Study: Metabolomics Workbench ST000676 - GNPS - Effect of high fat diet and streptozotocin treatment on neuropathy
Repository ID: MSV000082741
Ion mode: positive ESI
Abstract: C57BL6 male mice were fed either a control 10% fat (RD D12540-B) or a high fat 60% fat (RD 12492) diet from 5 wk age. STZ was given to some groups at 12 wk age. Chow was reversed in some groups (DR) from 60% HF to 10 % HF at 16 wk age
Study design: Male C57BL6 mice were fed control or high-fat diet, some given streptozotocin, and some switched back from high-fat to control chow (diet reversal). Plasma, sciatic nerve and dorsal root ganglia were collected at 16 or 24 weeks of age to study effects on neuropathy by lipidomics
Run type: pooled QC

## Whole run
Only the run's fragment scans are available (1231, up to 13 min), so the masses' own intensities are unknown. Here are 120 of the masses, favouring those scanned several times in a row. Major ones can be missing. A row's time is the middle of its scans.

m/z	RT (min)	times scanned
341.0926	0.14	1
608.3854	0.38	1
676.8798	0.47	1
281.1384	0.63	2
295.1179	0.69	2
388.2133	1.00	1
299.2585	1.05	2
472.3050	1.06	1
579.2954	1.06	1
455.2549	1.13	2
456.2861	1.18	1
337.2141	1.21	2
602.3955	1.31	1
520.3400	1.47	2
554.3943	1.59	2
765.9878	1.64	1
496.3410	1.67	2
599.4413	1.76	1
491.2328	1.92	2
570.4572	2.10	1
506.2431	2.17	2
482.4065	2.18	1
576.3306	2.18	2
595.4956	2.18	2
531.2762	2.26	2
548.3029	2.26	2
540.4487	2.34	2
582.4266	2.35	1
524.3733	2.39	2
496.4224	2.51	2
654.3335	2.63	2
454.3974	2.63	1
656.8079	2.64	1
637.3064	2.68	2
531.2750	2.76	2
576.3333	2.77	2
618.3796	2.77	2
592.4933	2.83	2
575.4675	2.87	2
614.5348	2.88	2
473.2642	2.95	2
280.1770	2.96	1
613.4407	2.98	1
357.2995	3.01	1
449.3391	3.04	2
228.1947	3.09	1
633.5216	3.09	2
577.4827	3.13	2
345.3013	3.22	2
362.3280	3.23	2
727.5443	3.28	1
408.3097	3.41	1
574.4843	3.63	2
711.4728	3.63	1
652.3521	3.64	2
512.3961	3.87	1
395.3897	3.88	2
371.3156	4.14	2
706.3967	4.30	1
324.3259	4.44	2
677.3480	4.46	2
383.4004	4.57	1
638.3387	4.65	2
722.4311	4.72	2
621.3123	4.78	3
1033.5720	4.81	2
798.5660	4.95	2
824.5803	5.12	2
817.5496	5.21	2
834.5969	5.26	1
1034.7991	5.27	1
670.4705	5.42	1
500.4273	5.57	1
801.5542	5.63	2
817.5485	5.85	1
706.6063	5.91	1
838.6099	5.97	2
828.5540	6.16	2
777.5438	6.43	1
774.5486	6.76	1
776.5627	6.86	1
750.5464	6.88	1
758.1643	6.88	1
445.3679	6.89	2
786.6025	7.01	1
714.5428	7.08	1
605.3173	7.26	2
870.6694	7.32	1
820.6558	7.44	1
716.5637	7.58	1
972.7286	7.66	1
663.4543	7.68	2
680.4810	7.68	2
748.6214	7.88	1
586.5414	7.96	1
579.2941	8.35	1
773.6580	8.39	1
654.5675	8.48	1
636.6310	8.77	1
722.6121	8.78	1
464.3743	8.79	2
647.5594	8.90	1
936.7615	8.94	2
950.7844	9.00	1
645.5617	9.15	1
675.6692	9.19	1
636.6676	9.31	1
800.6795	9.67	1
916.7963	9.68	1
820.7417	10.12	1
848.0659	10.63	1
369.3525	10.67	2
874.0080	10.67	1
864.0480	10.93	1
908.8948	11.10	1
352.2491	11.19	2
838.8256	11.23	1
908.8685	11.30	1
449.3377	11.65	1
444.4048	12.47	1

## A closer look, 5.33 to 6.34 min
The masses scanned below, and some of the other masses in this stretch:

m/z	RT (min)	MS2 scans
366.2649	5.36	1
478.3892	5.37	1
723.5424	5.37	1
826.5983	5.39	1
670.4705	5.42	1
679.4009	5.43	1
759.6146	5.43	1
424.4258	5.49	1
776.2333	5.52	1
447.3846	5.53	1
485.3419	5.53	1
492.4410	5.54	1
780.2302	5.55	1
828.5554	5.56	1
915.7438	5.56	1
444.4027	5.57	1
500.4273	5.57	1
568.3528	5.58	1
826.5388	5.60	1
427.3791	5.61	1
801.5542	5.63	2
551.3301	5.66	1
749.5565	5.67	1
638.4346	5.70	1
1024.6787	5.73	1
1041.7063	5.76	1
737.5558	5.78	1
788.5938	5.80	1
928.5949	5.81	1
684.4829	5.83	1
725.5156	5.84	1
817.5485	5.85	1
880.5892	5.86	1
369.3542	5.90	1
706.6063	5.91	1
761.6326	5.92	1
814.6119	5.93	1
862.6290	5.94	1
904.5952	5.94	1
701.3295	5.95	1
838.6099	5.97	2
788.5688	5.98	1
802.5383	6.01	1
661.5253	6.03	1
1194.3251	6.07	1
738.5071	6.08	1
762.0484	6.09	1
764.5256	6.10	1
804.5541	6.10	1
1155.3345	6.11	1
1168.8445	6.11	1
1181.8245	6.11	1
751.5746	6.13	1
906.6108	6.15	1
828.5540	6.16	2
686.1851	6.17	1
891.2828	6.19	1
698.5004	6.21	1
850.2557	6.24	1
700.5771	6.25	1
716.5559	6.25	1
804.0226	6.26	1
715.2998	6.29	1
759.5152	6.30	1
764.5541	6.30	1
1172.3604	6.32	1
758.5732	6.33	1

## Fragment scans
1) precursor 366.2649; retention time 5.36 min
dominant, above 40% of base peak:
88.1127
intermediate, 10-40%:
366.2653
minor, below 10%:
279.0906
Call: Ion formula probably C21H36NO4+. Estimated probability 0.85.
Peak formulas, by exact mass:
  88.1127 C5H14N+
  366.2653 C21H36NO4+ (precursor)

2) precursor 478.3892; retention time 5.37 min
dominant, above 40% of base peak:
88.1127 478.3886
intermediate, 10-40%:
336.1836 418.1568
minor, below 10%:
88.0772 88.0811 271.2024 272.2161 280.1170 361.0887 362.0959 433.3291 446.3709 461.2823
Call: The ion is C29H52NO4+. A better scan would help confirm this. Estimated probability 0.95.
Peak formulas, by exact mass:
  88.1127 C5H14N+
  478.3886 C29H52NO4+ (precursor)

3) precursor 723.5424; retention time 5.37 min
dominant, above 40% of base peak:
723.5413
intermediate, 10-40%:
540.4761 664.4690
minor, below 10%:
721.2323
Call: Tentatively the lipid SM 34:2;O2 (C39H77N2O6P, [M+Na]+). Estimated probability 0.55.
Peak formulas, by exact mass:
  664.4690 C36H68NNaO6P+ (C3H9N lost)
  723.5413 C39H77N2NaO6P+ (precursor)

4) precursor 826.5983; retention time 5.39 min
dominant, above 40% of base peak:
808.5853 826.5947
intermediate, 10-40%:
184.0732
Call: Tentatively the lipid PC 38:4;O (C46H84NO9P, [M+H]+). A better scan would help confirm this. Estimated probability 0.66.
Peak formulas, by exact mass:
  184.0732 C5H15NO4P+
  808.5853 C46H83NO8P+ (H2O lost)
  826.5947 C46H85NO9P+ (precursor)

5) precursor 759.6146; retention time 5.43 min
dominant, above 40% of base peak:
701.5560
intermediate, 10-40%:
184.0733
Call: Ion formula probably C44H85N2NaO4P+. A better scan would help confirm this. Estimated probability 0.71.
Peak formulas, by exact mass:
  701.5560 C42H79NaO4P+ (C2H6N2 lost)

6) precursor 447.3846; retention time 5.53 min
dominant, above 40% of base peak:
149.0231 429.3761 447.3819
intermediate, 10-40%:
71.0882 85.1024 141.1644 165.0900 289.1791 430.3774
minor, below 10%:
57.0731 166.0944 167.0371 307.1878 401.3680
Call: Ion formula probably C29H51O3+. This ion alone may not settle the call.

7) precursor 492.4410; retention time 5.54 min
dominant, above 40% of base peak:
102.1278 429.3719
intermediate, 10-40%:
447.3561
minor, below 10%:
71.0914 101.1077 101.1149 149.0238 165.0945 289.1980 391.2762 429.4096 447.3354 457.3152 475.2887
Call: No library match. Ranked ion formulas (unconfirmed): C31H58NO3+ 0.58. If C31H58NO3+: assigned ions: 429.4096 C30H53O+, 429.3719 C29H49O2+, 102.1278 C6H16N+.

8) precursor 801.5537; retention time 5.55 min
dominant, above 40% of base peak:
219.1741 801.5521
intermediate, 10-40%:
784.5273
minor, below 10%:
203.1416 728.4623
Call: [M+NH4]+ of C48H69N3O6; best candidate, uncertain: Irganox 3114, CC(C)(C)c1cc(Cn2c(=O)n(Cc3cc(C(C)(C)C)c(O)c(C(C)(C)C)c3)c(=O)n(Cc3cc(C(C)(C)C)c(O)c(C(C)(C)C)c3)c2=O)cc(C(C)(C)C)c1O. Estimated probability 0.66. Likely class: Benzene and substituted derivatives.
Possible structures for C48H69N3O6 [M+NH4]+ (probability):
  Irganox 3114, CC(C)(C)c1cc(Cn2c(=O)n(Cc3cc(C(C)(C)C)c(O)c(C(C)(C)C)c3)c(=O)n(Cc3cc(C(C)(C)C)c(O)c(C(C)(C)C)c3)c2=O)cc(C(C)(C)C)c1O (0.66)
  something else (0.34)
Peak formulas, by exact mass:
  219.1741 C15H23O+
  728.4623 C44H62N3O6+ (C4H11N lost)
  784.5273 C48H70N3O6+ (NH3 lost)
  801.5521 C48H73N4O6+ (precursor)

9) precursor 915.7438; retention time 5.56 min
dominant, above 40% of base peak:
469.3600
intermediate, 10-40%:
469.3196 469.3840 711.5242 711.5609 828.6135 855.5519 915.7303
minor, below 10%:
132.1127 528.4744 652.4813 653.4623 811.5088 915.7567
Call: Ion formula probably C58H100NaO6+. A better scan would help confirm this.

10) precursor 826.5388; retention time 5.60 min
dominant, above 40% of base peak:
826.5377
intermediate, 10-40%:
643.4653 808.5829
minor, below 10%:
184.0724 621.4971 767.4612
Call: The ion is C46H78NNaO8P+. Estimated probability 0.99. Likely class: Glycerophospholipids.
Peak formulas, by exact mass:
  767.4612 C43H69NaO8P+ (C3H9N lost)
  826.5377 C46H78NNaO8P+ (precursor)

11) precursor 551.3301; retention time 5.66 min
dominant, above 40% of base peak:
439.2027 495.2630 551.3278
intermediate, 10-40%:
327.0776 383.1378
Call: [M+H]+ of C34H47O4P; best candidate, uncertain: bis(2,4-ditert-butylphenyl) phenyl phosphate, CC(C)(C)c1ccc(OP(=O)(Oc2ccccc2)Oc2ccc(C(C)(C)C)cc2C(C)(C)C)c(C(C)(C)C)c1. Estimated probability 0.55. Likely class: Organic phosphoric acids and derivatives.
Possible structures for C34H47O4P [M+H]+ (probability):
  bis(2,4-ditert-butylphenyl) phenyl phosphate, CC(C)(C)c1ccc(OP(=O)(Oc2ccccc2)Oc2ccc(C(C)(C)C)cc2C(C)(C)C)c(C(C)(C)C)c1 (0.55)
  something else (0.45)
Peak formulas, by exact mass:
  327.0776 C18H16O4P+
  439.2027 C26H32O4P+
  495.2630 C30H40O4P+ (C4H8 lost)
  551.3278 C34H48O4P+ (precursor)

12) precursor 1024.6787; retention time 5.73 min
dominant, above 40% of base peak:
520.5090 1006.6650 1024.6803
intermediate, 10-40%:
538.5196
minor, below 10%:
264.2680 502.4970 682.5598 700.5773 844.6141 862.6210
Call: Ion C52H98NO18+, likely [M+H]+ of C52H97NO18; structure open. Estimated probability 0.99. Likely class: Sphingolipids.
Possible structures for C52H97NO18 [M+H]+ (probability):
  CCCCCCCCCCCCCC=CC(O)C(COC1OC(CO)C(OC2OC(CO)C(OC3OC(CO)C(O)C(O)C3O)C(O)C2O)C(O)C1O)NC(=O)CCCCCCCCCCCCCCC (0.27)
  iGb3Cer d18:1/16:0, CCCCCCCCCCCCCC=CC(O)C(COC1OC(CO)C(OC2OC(CO)C(O)C(OC3OC(CO)C(O)C(O)C3O)C2O)C(O)C1O)NC(=O)CCCCCCCCCCCCCCC (0.07)
  CCCCCCCCCCCCCC=CC(O)C(COC1OC(COC2OC(COC3OC(CO)C(O)C(O)C3O)C(O)C(O)C2O)C(O)C(O)C1O)NC(=O)CCCCCCCCCCCCCCC (0.04)
  something else (0.62)
Peak formulas, by exact mass:
  264.2680 C18H34N+
  502.4970 C34H64NO+
  682.5598 C40H76NO7+
  844.6141 C46H86NO12+
  862.6210 C46H88NO13+
  1006.6650 C52H96NO17+ (H2O lost)
  1024.6803 C52H98NO18+ (precursor)

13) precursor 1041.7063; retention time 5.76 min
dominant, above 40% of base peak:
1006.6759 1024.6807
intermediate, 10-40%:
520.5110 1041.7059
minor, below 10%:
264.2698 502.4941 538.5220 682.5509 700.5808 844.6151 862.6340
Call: Comes out with scan 12, and together they fit one molecule, C52H97NO18, as [M+H]+ there and [M+NH4]+ here. So this ion is probably C52H101N2O18+.
Peak formulas, by exact mass:
  844.6151 C46H86NO12+
  1024.6807 C52H98NO18+ (NH3 lost)
  1041.7059 C52H101N2O18+ (precursor)

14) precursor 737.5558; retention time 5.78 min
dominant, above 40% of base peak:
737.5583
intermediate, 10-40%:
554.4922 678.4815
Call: Ion C40H79N2NaO6P+, likely [M+Na]+ of C40H79N2O6P; structure open. Estimated probability 0.98.
Peak formulas, by exact mass:
  678.4815 C37H70NNaO6P+ (C3H9N lost)
  737.5583 C40H79N2NaO6P+ (precursor)

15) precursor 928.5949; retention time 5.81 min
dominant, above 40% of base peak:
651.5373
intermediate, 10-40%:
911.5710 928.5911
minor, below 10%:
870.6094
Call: Tentatively the lipid PI 40:6 (C49H83O13P, [M+NH4]+). A better scan would help confirm this. Estimated probability 0.54.
Peak formulas, by exact mass:
  651.5373 C36H75O9+
  928.5911 C49H87NO13P+ (precursor)

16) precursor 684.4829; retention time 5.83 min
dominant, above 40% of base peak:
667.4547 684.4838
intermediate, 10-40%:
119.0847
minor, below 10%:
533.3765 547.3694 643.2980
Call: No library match. No formula scored well. Losses from the precursor: NH3 to 667.4547. Low-mass fragments fit 119.0847 C9H11+.

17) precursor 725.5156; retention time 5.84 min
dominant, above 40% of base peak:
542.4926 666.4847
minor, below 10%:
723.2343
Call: Ion formula probably C41H74O8P+. A better scan would help confirm this.

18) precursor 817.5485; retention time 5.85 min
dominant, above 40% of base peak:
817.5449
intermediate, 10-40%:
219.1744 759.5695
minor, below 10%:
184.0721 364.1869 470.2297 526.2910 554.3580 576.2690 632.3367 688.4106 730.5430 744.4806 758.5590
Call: Ion formula probably C48H73N4O7+. A better scan would help confirm this.

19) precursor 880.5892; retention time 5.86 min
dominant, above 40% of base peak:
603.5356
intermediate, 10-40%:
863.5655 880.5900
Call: Ion C45H87NO13P+, likely [M+NH4]+ of C45H83O13P; structure open. Estimated probability 0.99. Likely class: Glycerophospholipids.
Peak formulas, by exact mass:
  603.5356 C39H71O4+
  863.5655 C45H84O13P+ (NH3 lost)
  880.5900 C45H87NO13P+ (precursor)

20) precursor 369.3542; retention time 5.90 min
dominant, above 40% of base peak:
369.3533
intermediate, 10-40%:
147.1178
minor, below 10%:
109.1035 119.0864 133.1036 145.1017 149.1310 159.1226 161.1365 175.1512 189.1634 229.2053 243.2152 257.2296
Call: Ion formula probably C27H45+.

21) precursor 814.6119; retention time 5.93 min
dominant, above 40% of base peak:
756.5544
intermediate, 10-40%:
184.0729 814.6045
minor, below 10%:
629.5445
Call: Ion formula probably C47H86NNaO6P+. This ion alone may not settle the call. Some main peaks are unassigned, so the spectrum may be mixed.

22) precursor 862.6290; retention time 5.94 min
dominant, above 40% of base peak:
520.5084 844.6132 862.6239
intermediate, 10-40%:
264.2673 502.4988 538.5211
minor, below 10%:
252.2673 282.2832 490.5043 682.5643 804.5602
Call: Tentatively the lipid Hex2Cer 34:1;O2 (C46H87NO13, [M+H]+). Estimated probability 0.67.
Peak formulas, by exact mass:
  264.2673 C18H34N+
  502.4988 C34H64NO+
  520.5084 C34H66NO2+
  538.5211 C34H68NO3+
  682.5643 C40H76NO7+
  844.6132 C46H86NO12+ (H2O lost)
  862.6239 C46H88NO13+ (precursor)

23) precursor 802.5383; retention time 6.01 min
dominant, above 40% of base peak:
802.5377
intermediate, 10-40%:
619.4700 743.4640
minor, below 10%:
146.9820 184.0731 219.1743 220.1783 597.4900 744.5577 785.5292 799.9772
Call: Probably PC 36:5, C44H78NO8P, as [M+Na]+. Estimated probability 0.84.
Peak formulas, by exact mass:
  219.1743 C15H23O+
  743.4640 C41H69NaO8P+ (C3H9N lost)
  802.5377 C44H78NNaO8P+ (precursor)

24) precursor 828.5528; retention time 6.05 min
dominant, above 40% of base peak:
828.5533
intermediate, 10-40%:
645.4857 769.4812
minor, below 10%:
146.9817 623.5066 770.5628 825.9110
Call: The ion is C46H80NNaO8P+.

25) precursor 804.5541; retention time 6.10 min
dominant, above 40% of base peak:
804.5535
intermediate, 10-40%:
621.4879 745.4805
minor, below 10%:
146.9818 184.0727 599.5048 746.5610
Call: Ion C44H80NNaO8P+, likely [M+Na]+ of C44H80NO8P; structure open. Estimated probability 0.74. Likely class: Glycerophospholipids.
Peak formulas, by exact mass:
  146.9818 C2H5NaO4P+
  621.4879 C41H65O4+
  745.4805 C41H71NaO8P+ (C3H9N lost)
  804.5535 C44H80NNaO8P+ (precursor)

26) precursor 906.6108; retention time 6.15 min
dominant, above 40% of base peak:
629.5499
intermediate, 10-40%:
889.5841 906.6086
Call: Tentatively the lipid PI 38:3 (C47H85O13P, [M+NH4]+). Estimated probability 0.50.
Peak formulas, by exact mass:
  629.5499 C41H73O4+
  906.6086 C47H89NO13P+ (precursor)

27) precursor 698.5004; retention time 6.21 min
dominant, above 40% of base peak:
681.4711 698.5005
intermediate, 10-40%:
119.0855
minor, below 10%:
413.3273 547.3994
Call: Ion formula probably C42H68NO7+. Estimated probability 0.58.
Possible structures for C42H64O7 [M+NH4]+ (probability):
  CCCCCCCCCCCCCCCCCC(=O)OCC(O)C1OC(c2ccc(C)c(C)c2)OC2COC(c3ccc(C)c(C)c3)OC21 (0.14)
  something else (0.86)
Peak formulas, by exact mass:
  119.0855 C9H11+
  547.3994 C33H55O6+
  681.4711 C42H65O7+ (NH3 lost)
  698.5005 C42H68NO7+ (precursor)

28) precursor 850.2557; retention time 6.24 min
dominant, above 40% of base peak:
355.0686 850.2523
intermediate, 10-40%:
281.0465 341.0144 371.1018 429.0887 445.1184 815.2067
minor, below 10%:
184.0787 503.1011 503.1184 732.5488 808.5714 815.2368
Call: Reads as siloxane background ion. Estimated probability 0.95.

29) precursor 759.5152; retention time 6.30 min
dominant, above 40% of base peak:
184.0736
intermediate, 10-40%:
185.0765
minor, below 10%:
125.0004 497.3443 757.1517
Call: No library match. Ranked ion formulas (unconfirmed): C41H72N2NaO9+ 0.08.

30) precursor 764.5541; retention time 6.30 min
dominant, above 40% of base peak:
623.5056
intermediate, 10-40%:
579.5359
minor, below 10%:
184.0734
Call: Tentatively the lipid PC O-34:3 (C42H80NO7P, [M+Na]+). This ion alone may not settle the call. Estimated probability 0.59.
Peak formulas, by exact mass:
  623.5056 C41H67O4+

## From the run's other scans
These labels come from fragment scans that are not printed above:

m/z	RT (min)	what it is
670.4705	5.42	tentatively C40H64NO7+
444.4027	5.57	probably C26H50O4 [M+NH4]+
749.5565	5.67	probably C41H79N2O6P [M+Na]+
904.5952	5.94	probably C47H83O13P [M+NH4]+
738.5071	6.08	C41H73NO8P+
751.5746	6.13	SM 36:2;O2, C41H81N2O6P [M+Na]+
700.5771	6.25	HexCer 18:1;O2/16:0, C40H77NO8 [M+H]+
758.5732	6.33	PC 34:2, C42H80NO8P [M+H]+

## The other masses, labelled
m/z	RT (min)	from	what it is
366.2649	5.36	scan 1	tentatively C21H36NO4+
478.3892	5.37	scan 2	probably C29H52NO4+
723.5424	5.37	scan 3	tentatively SM 34:2;O2, C39H77N2O6P [M+Na]+
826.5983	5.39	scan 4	tentatively PC 38:4;O, C46H84NO9P [M+H]+
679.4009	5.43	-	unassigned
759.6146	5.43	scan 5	tentatively C44H85N2NaO4P+
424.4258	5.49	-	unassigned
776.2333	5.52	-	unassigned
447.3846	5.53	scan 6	tentatively C29H51O3+
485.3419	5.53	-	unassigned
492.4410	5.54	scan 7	unassigned
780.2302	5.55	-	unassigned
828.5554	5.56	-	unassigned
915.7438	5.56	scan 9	tentatively C58H100NaO6+
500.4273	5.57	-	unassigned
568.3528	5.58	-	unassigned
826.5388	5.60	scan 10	C46H78NNaO8P+
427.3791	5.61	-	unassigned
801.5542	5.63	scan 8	tentatively Irganox 3114, C48H69N3O6 [M+NH4]+, usually a lab contaminant
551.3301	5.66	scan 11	tentatively bis(2,4-ditert-butylphenyl) phenyl phosphate, C34H47O4P [M+H]+, usually a lab contaminant
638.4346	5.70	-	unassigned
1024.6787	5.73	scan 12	probably C52H97NO18 [M+H]+
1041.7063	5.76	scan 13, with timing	probably [M+NH4]+ of the molecule that gives 1024.6787 (C52H97NO18)
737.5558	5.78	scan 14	probably C40H79N2O6P [M+Na]+
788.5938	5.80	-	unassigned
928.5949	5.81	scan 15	tentatively PI 40:6, C49H83O13P [M+NH4]+
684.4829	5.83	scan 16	unassigned
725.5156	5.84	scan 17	tentatively C41H74O8P+
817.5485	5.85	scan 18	tentatively C48H73N4O7+
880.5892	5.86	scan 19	probably C45H83O13P [M+NH4]+
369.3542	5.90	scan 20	tentatively C27H45+
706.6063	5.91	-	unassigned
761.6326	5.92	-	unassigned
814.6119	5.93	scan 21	tentatively C47H86NNaO6P+ (the spectrum may be mixed)
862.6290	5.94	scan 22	tentatively Hex2Cer 34:1;O2, C46H87NO13 [M+H]+
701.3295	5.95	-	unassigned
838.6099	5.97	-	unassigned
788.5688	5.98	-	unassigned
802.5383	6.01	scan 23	likely PC 36:5, C44H78NO8P [M+Na]+
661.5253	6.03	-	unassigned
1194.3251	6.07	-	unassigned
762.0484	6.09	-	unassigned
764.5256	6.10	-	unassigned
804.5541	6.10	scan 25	probably C44H80NO8P [M+Na]+
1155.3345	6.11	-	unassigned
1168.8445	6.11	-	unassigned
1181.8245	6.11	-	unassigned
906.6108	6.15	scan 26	tentatively PI 38:3, C47H85O13P [M+NH4]+
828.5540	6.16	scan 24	probably C46H80NNaO8P+
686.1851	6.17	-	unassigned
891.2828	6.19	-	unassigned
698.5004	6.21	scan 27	tentatively C42H68NO7+
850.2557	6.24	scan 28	probably a siloxane background ion
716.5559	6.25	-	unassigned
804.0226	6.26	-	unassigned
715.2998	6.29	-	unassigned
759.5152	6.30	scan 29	unassigned
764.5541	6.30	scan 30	tentatively PC O-34:3, C42H80NO7P [M+Na]+
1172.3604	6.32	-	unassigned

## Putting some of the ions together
- At 5.73 min, 2 masses probably come from one molecule, C52H97NO18: 1024.6787 [M+H]+ and 1041.7063 [M+NH4]+.